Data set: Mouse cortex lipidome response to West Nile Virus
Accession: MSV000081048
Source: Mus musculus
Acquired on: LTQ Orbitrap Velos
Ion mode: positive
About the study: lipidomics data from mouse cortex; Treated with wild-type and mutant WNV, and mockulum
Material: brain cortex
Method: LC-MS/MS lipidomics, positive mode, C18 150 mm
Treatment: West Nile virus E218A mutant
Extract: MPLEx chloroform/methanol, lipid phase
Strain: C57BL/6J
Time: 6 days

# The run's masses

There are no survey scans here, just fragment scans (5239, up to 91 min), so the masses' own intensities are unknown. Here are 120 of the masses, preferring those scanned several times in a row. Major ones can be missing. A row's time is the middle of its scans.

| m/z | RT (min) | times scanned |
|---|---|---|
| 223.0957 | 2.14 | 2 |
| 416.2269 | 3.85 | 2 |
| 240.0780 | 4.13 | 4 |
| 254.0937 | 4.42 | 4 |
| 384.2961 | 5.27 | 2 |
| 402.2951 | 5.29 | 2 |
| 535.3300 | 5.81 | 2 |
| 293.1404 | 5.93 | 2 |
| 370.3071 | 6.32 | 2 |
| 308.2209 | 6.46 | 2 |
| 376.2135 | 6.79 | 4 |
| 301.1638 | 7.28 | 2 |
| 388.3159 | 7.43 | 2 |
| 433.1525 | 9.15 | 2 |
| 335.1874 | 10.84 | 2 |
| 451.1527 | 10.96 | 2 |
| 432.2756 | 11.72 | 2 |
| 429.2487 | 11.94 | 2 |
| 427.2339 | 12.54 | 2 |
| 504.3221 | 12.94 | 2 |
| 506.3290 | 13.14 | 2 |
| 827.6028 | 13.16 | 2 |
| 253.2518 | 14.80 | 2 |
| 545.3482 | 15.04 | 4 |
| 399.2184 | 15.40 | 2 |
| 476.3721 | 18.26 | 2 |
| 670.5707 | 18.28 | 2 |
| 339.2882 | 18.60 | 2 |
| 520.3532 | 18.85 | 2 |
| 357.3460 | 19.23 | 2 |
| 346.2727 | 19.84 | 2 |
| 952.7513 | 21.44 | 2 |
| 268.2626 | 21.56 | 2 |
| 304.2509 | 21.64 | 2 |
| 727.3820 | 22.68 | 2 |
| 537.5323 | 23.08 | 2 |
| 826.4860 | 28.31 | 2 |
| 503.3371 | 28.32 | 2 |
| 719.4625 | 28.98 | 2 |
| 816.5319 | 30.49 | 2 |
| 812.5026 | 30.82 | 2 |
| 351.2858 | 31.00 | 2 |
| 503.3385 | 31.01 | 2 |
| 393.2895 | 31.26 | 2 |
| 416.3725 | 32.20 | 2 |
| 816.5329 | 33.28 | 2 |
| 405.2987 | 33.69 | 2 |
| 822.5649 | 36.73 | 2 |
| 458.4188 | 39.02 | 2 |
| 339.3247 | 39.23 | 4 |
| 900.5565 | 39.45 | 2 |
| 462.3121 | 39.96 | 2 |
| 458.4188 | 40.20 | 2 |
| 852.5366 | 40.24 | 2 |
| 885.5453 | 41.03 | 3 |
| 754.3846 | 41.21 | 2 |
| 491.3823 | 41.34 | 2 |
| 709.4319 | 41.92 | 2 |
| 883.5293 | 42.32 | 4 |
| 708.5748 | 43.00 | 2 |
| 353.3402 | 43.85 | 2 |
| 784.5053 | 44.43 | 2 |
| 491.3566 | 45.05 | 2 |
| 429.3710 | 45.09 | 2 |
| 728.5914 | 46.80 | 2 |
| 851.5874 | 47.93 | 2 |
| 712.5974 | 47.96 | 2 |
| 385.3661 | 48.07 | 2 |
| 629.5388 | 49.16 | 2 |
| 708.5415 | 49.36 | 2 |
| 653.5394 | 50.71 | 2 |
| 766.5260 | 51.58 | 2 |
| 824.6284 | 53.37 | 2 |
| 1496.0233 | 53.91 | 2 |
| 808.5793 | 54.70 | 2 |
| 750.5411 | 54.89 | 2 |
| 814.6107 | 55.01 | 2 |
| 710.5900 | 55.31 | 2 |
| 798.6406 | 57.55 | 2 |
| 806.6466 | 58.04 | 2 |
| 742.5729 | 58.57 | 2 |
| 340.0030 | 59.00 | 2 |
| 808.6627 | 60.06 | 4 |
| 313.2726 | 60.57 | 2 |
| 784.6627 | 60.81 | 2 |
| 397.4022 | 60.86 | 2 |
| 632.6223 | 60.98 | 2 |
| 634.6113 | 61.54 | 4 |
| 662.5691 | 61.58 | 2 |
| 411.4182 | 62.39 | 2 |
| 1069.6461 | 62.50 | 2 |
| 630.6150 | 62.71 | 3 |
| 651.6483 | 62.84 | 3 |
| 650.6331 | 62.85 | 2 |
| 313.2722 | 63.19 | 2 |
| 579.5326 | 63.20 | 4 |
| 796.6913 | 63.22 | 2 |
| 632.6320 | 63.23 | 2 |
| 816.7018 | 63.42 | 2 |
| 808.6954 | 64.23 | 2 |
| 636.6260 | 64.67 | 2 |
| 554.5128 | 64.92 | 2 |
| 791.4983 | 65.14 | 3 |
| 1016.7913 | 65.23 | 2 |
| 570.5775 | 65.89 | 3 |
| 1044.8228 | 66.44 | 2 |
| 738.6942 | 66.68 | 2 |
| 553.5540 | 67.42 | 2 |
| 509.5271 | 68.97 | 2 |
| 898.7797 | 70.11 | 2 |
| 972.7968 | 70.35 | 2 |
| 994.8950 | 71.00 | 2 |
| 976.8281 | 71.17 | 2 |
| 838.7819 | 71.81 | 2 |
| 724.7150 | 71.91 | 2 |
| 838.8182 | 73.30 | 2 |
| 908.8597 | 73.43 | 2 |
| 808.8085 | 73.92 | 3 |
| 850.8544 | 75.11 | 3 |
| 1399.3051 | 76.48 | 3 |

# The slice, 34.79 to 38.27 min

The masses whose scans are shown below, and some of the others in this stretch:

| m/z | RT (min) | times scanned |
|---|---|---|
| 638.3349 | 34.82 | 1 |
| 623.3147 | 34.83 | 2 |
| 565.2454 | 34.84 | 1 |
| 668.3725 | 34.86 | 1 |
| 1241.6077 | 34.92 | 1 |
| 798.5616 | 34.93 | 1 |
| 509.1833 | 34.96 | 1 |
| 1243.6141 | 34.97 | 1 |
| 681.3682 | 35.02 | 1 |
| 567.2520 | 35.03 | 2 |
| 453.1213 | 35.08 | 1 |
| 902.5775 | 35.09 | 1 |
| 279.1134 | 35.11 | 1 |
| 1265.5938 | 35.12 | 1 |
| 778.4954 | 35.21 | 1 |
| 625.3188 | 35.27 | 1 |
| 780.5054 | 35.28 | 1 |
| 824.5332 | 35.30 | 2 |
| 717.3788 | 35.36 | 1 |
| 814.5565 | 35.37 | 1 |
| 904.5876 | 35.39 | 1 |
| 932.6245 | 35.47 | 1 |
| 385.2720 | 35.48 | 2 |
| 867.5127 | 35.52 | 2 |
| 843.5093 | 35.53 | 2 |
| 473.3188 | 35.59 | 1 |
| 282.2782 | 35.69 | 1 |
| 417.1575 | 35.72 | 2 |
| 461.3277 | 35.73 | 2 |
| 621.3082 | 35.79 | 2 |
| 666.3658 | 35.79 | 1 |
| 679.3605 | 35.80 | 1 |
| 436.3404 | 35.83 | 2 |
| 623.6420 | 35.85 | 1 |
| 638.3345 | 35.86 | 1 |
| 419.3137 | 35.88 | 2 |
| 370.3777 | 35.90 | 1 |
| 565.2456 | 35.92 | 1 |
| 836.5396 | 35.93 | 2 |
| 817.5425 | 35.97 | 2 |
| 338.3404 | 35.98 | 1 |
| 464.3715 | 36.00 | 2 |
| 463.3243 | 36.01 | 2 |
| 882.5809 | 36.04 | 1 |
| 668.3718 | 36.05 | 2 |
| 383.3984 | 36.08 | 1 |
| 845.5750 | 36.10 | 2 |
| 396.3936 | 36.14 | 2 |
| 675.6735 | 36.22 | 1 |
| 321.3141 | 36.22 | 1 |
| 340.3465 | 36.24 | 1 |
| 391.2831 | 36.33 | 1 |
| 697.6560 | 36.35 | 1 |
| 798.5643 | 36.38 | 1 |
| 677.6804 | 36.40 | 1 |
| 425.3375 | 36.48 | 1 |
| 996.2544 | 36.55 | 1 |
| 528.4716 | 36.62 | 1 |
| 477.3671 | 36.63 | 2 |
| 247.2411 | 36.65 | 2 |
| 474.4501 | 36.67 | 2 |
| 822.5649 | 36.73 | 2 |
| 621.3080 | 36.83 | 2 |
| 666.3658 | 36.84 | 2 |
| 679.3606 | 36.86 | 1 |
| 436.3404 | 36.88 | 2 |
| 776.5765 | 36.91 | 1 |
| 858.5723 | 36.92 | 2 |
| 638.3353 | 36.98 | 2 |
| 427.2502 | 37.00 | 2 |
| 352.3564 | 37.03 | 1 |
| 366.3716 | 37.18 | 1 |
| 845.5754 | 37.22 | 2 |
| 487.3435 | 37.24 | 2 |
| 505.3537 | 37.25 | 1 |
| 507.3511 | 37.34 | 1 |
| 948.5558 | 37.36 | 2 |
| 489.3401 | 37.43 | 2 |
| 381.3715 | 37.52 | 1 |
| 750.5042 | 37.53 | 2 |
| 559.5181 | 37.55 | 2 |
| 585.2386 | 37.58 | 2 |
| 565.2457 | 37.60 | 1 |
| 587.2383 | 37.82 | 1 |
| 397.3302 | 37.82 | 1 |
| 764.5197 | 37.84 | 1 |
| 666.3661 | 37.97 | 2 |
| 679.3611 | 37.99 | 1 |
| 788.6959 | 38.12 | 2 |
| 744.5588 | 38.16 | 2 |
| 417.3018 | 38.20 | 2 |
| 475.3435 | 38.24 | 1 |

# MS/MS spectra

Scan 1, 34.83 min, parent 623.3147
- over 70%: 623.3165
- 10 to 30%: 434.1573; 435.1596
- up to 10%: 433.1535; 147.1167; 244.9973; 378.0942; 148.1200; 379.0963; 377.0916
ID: Best ion formula, uncertain: C33H51O7P2+. The selected precursor is its M+2 isotope peak.

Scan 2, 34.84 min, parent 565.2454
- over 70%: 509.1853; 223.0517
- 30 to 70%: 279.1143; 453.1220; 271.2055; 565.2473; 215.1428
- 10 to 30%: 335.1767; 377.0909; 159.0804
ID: Best ion formula, uncertain: C29H43O7P2+.
Fragment ions: 565.2473: C29H43O7P2+ (precursor) | 509.1853: C25H35O7P2+ | 453.1220: C21H27O7P2+ | 377.0909: C15H23O7P2+ | 335.1767: C19H28O3P+ | 279.1143: C15H20O3P+ | 271.2055: C19H27O+ | 223.0517: C11H12O3P+ | 215.1428: C15H19O+ | 159.0804: C11H11O+

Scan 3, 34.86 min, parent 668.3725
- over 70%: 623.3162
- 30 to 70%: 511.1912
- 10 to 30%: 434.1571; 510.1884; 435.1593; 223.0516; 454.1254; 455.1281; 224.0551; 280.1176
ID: Neutral losses: C2H7N to 623.3162.

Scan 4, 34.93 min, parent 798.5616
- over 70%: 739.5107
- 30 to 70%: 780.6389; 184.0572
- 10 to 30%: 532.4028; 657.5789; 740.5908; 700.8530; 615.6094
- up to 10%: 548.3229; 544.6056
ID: Best ion formula, uncertain: C44H81NO9P+. A better scan would help confirm this.

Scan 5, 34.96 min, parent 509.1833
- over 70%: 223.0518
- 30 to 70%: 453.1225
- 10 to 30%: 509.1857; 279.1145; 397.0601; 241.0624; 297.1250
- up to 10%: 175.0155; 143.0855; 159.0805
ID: Reads as metal adduct ion.

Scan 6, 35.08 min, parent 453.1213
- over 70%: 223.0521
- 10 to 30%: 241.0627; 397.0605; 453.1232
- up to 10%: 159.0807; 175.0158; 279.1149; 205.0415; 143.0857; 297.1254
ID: Neutral losses: C4H8 to 397.0605. Fragments with one fitting formula: 143.0857 C11H11+. Tentative formulas, best first: C21H27O7P2+ 0.28.

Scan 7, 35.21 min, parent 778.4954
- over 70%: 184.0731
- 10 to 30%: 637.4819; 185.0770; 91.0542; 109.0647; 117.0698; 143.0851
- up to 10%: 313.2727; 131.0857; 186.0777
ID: Fragments with one fitting formula: 143.0851 C11H11+, 131.0857 C10H11+, 117.0698 C9H9+, 109.0647 C7H9O+, 91.0542 C7H7+.

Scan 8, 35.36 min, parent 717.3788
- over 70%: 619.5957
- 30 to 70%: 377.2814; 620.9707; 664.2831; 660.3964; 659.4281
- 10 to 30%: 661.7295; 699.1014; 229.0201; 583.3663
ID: Best ion formula, uncertain: C37H58NaO12+.

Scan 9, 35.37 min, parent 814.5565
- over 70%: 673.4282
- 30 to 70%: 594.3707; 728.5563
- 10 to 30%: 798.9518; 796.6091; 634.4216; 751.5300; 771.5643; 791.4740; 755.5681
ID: Best ion formula, uncertain: C44H81NO10P+.

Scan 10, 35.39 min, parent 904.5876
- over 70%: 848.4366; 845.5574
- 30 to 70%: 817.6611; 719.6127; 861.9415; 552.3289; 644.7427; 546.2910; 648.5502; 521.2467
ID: Best ion formula, uncertain: C47H87NO13P+.

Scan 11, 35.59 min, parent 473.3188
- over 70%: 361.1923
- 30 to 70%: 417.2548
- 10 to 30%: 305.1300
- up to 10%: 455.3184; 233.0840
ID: Best ion formula, uncertain: C29H46O3P+. Class: Benzene and substituted derivatives.
Fragment ions: 417.2548: C25H38O3P+ | 361.1923: C21H30O3P+ | 305.1300: C17H22O3P+

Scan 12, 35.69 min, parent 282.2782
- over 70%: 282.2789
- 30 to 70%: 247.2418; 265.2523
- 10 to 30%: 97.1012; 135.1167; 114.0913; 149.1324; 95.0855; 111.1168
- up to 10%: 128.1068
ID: Tentatively the lipid FA 18:1 amide (C18H35NO, [M+H]+).
Fragment ions: 282.2789: C18H36NO+ (precursor) | 265.2523: C18H33O+ | 247.2418: C18H31+ | 149.1324: C11H17+ | 135.1167: C10H15+ | 128.1068: C7H14NO+ | 114.0913: C6H12NO+ | 111.1168: C8H15+ | 97.1012: C7H13+ | 95.0855: C7H11+

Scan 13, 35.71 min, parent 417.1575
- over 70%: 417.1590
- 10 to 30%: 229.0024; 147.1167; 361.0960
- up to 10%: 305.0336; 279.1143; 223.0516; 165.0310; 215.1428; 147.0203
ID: C19H31O6P2+; most likely C19H30O6P2 as [M+H]+. No structure assigned.
Fragment ions: 417.1590: C19H31O6P2+ (precursor) | 361.0960: C15H23O6P2+ | 305.0336: C11H15O6P2+ | 279.1143: C15H20O3P+ | 229.0024: C5H11O6P2+ | 223.0516: C11H12O3P+ | 215.1428: C15H19O+ | 147.1167: C11H15+ | 147.0203: C5H8O3P+
Structure candidates for C19H30O6P2 [M+H]+, most likely first: 0.50 CC(C)(C)c1ccc(OP2OCC3(COP(O)OC3)CO2)c(C(C)(C)C)c1 | 0.50 none of these

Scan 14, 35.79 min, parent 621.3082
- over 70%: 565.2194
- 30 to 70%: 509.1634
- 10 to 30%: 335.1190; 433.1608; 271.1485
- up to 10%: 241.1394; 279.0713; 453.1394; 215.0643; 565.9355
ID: Composition C33H51O7P2+; not identified further. A better scan would help confirm this. Some main peaks are unassigned, so the spectrum may be mixed.

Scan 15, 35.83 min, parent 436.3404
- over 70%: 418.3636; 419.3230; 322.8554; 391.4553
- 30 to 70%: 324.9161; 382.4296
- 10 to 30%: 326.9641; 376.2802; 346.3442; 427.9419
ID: Best ion formula, uncertain: C26H46NO4+. Some main peaks are unassigned, so the spectrum may be mixed.

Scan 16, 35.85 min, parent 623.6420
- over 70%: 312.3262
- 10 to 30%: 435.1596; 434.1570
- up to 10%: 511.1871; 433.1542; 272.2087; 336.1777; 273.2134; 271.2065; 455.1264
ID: Best ion formula, uncertain: C40H83N2O2+.
Fragment ions: 312.3262: C20H42NO+

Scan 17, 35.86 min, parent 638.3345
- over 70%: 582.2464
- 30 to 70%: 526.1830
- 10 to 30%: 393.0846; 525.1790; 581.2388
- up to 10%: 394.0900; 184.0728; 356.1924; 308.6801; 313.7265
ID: Best ion formula, uncertain: C33H54NO7P2+. Another ion of the same compound would help confirm this. Some main peaks are unassigned, so the spectrum may be mixed.

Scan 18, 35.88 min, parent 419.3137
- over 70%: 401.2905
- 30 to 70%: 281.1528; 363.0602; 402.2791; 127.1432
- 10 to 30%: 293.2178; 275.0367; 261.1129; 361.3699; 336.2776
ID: Best ion formula, uncertain: C26H43O4+. Some main peaks are unassigned, so the spectrum may be mixed.

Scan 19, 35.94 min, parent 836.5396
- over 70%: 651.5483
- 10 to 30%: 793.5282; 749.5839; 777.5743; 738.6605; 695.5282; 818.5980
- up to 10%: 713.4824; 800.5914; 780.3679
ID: C46H79NO10P+; most likely C46H78NO10P as [M+H]+. No structure assigned. Class: Glycerophospholipids. A better scan would help confirm this.
Fragment ions: 793.5282: C44H76NO9P+• | 651.5483: C40H76O4P+

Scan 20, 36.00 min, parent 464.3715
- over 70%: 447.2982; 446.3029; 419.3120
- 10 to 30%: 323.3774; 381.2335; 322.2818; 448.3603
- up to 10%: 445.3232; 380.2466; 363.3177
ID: Best ion formula, uncertain: C28H50NO4+. A better scan would help confirm this. Some main peaks are unassigned, so the spectrum may be mixed.

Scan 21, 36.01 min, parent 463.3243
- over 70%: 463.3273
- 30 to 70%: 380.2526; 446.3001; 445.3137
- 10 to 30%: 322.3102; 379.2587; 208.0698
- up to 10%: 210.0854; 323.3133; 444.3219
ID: Neutral losses: NH3 to 446.3001. Tentative formulas, best first: C23H44N4NaO4+ 0.49.

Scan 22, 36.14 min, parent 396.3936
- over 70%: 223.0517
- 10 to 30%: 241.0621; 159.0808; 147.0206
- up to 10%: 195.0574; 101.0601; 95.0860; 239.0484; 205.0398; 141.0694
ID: Fragments with one fitting formula: 141.0694 C11H9+, 101.0601 C5H9O2+, 95.0860 C7H11+.

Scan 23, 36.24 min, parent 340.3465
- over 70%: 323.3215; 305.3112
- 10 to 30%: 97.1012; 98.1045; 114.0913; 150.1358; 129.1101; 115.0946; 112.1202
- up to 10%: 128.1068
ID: Neutral losses: NH3 to 323.3215, H2O + NH3 to 305.3112. Fragments with one fitting formula: 128.1068 C7H14NO+, 114.0913 C6H12NO+, 97.1012 C7H13+.

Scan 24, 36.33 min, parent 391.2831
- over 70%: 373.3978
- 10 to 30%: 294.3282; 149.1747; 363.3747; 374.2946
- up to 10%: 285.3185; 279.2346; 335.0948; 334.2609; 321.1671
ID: Best ion formula, uncertain: C24H39O4+. A better scan would help confirm this. Some main peaks are unassigned, so the spectrum may be mixed.

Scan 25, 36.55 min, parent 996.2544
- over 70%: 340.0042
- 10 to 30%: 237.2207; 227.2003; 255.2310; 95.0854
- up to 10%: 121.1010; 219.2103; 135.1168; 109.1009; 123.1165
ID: Fragments with one fitting formula: 135.1168 C10H15+, 123.1165 C9H15+, 121.1010 C9H13+, 109.1009 C8H13+, 95.0854 C7H11+.

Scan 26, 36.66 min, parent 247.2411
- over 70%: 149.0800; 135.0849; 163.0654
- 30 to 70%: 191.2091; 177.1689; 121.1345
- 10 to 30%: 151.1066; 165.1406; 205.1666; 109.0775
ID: Composition C18H31+; not identified further. A better scan would help confirm this. Some main peaks are unassigned, so the spectrum may be mixed.

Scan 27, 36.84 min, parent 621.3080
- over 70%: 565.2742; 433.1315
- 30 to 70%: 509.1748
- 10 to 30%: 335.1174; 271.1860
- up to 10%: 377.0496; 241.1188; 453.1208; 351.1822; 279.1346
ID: Composition C33H51O7P2+; not identified further. A better scan would help confirm this.

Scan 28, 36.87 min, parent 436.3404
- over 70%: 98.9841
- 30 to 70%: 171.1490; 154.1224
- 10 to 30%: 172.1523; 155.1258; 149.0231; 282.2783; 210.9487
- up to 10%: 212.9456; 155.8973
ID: Best ion formula, uncertain: C26H46NO4+. A better scan would help confirm this. Some main peaks are unassigned, so the spectrum may be mixed.

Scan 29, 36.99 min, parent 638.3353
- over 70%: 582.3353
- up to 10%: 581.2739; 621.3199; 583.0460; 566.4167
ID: Best ion formula, uncertain: C33H54NO7P2+. Another ion of the same compound would help confirm this. Some main peaks are unassigned, so the spectrum may be mixed.

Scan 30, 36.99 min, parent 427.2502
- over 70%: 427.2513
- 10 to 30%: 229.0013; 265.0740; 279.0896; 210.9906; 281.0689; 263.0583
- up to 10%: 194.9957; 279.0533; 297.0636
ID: Not annotated.

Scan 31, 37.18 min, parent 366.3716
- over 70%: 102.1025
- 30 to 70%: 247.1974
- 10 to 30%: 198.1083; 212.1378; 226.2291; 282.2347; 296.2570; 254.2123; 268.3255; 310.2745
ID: Fragments with one fitting formula: 102.1025 C4H12N3+.

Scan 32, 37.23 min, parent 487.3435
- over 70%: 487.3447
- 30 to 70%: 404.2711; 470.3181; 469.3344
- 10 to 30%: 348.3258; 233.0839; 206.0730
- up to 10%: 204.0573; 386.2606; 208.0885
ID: Neutral losses: NH3 to 470.3181, H2O to 469.3344. Tentative formulas, best first: C30H48ClN2O+ 0.51. Top candidate: [M+H]+ of C30H47ClN2O. Under C30H48ClN2O+: fragment formulas: 470.3181 C30H45ClNO+, 469.3344 C30H46ClN2+, 404.2711 C25H39ClNO+, 386.2606 C25H37ClN+, 348.3258 C23H42NO+, 233.0839 C13H14ClN2+, 208.0885 C12H15ClN+, 206.0730 C12H13ClN+, 204.0573 C12H11ClN+.

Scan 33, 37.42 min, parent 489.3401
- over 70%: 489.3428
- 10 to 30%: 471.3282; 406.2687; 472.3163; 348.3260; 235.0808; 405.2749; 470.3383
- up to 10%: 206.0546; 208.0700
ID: Neutral losses: NH3 to 472.3163. Tentative formulas, best first: C25H46N4NaO4+ 0.11.

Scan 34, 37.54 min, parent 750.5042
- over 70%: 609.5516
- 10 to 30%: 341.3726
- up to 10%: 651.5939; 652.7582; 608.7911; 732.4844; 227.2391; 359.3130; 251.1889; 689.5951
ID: Composition C42H73NO8P+; not identified further. A better scan would help confirm this.

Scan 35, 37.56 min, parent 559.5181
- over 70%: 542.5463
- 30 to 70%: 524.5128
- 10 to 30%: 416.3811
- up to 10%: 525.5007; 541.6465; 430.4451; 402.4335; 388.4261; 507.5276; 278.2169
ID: Best ion formula, uncertain: C36H67N2O2+. A better scan would help confirm this. Some main peaks are unassigned, so the spectrum may be mixed.

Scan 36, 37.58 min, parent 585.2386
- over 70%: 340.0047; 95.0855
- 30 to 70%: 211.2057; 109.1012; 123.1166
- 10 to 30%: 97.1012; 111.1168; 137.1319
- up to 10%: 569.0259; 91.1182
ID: Fragments with one fitting formula: 137.1319 C10H17+, 123.1166 C9H15+, 111.1168 C8H15+, 109.1012 C8H13+, 97.1012 C7H13+, 95.0855 C7H11+.

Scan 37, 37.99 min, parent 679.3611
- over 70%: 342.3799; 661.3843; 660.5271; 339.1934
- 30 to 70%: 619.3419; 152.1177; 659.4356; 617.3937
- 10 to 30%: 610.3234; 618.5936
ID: Neutral losses: C2H4O2 to 619.3419. Fragments with one fitting formula: 152.1177 C8H14N3+.

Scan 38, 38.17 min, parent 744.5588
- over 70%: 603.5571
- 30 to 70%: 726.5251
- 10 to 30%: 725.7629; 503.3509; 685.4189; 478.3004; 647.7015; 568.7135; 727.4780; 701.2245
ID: Best ion formula, uncertain: C41H78NO10+.

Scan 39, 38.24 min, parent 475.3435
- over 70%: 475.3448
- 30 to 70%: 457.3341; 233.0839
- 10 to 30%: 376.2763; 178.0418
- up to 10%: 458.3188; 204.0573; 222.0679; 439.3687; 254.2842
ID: Neutral losses: NH3 to 458.3188, H2O to 457.3341. Tentative formulas, best first: C29H48ClN2O+ 0.23.

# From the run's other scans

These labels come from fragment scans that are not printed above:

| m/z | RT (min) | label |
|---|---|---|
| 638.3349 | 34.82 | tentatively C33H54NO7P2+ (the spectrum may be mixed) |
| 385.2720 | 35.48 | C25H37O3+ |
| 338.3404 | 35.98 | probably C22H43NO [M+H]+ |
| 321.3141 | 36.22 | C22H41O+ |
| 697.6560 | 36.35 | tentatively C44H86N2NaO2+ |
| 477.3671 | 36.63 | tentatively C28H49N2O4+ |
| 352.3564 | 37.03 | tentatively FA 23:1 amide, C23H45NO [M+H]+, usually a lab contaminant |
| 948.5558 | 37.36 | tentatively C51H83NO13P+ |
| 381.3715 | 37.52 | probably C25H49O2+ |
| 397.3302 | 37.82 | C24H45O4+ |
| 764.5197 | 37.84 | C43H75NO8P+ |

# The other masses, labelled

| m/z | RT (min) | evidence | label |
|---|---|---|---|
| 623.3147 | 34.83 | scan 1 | perhaps an isotope peak of C33H51O7P2+ |
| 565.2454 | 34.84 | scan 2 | tentatively C29H43O7P2+ |
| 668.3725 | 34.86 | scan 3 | no label |
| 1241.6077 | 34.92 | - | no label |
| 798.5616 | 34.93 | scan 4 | tentatively C44H81NO9P+ |
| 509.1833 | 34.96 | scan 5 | probably a metal adduct ion |
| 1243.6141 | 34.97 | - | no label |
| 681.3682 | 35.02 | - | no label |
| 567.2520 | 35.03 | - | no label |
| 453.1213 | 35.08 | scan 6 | no label |
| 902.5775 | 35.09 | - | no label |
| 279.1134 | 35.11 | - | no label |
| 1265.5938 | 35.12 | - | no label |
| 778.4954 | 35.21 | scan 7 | no label |
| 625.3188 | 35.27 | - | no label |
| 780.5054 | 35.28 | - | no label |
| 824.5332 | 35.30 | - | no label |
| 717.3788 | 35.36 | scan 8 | tentatively C37H58NaO12+ |
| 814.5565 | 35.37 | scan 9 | tentatively C44H81NO10P+ |
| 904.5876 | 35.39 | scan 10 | tentatively C47H87NO13P+ |
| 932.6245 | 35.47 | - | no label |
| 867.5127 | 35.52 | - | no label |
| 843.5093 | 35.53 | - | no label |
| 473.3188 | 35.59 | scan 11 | tentatively C29H46O3P+ |
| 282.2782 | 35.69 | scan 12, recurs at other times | tentatively FA 18:1 amide, C18H35NO [M+H]+, usually a lab contaminant (perhaps background, or a peak's tail) |
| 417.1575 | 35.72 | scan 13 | probably C19H30O6P2 [M+H]+ |
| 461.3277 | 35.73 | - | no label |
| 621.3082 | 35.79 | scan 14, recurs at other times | probably C33H51O7P2+ (the spectrum may be mixed) (perhaps background, or a peak's tail) |
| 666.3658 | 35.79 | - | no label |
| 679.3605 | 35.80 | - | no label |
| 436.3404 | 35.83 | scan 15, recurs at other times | tentatively C26H46NO4+ (the spectrum may be mixed) (perhaps background, or a peak's tail) |
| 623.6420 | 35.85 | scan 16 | tentatively C40H83N2O2+ |
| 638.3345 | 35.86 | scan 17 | tentatively C33H54NO7P2+ (the spectrum may be mixed) |
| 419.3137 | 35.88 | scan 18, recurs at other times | tentatively C26H43O4+ (the spectrum may be mixed) (perhaps background, or a peak's tail) |
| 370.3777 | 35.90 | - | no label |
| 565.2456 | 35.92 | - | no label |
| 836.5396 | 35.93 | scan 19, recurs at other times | probably C46H78NO10P [M+H]+ (perhaps background, or a peak's tail) |
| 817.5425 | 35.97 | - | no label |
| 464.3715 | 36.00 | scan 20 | tentatively C28H50NO4+ (the spectrum may be mixed) |
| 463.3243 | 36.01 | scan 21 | no label |
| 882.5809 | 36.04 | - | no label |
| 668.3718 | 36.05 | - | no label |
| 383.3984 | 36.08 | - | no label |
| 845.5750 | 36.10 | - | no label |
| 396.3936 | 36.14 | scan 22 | no label |
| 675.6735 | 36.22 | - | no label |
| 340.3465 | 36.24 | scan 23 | no label |
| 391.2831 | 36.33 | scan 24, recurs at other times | tentatively C24H39O4+ (the spectrum may be mixed) (perhaps background, or a peak's tail) |
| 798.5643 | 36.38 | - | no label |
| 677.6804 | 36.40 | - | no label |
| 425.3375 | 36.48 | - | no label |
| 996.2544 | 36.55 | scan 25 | no label |
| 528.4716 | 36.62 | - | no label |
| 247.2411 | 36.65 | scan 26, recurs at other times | probably C18H31+ (the spectrum may be mixed) (perhaps background, or a peak's tail) |
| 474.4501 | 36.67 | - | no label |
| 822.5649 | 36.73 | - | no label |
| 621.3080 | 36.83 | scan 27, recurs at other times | probably C33H51O7P2+ (perhaps background, or a peak's tail) |
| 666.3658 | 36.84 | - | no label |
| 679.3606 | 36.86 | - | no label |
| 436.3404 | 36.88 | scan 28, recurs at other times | tentatively C26H46NO4+ (the spectrum may be mixed) (perhaps background, or a peak's tail) |
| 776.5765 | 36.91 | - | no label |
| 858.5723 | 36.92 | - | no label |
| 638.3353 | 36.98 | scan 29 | tentatively C33H54NO7P2+ (the spectrum may be mixed) |
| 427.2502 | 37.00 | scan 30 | no label |
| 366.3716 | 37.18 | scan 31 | no label |
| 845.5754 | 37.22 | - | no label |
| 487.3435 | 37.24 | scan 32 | no label |
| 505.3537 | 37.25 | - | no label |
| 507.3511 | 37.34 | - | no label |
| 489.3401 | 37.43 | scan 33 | no label |
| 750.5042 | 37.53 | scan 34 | probably C42H73NO8P+ |
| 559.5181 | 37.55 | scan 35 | tentatively C36H67N2O2+ (the spectrum may be mixed) |
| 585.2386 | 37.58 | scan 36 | no label |
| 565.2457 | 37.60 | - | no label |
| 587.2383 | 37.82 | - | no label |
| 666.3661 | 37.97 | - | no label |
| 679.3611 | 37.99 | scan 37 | no label |
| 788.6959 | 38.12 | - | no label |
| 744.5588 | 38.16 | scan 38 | tentatively C41H78NO10+ |
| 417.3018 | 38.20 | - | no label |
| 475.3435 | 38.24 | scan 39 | no label |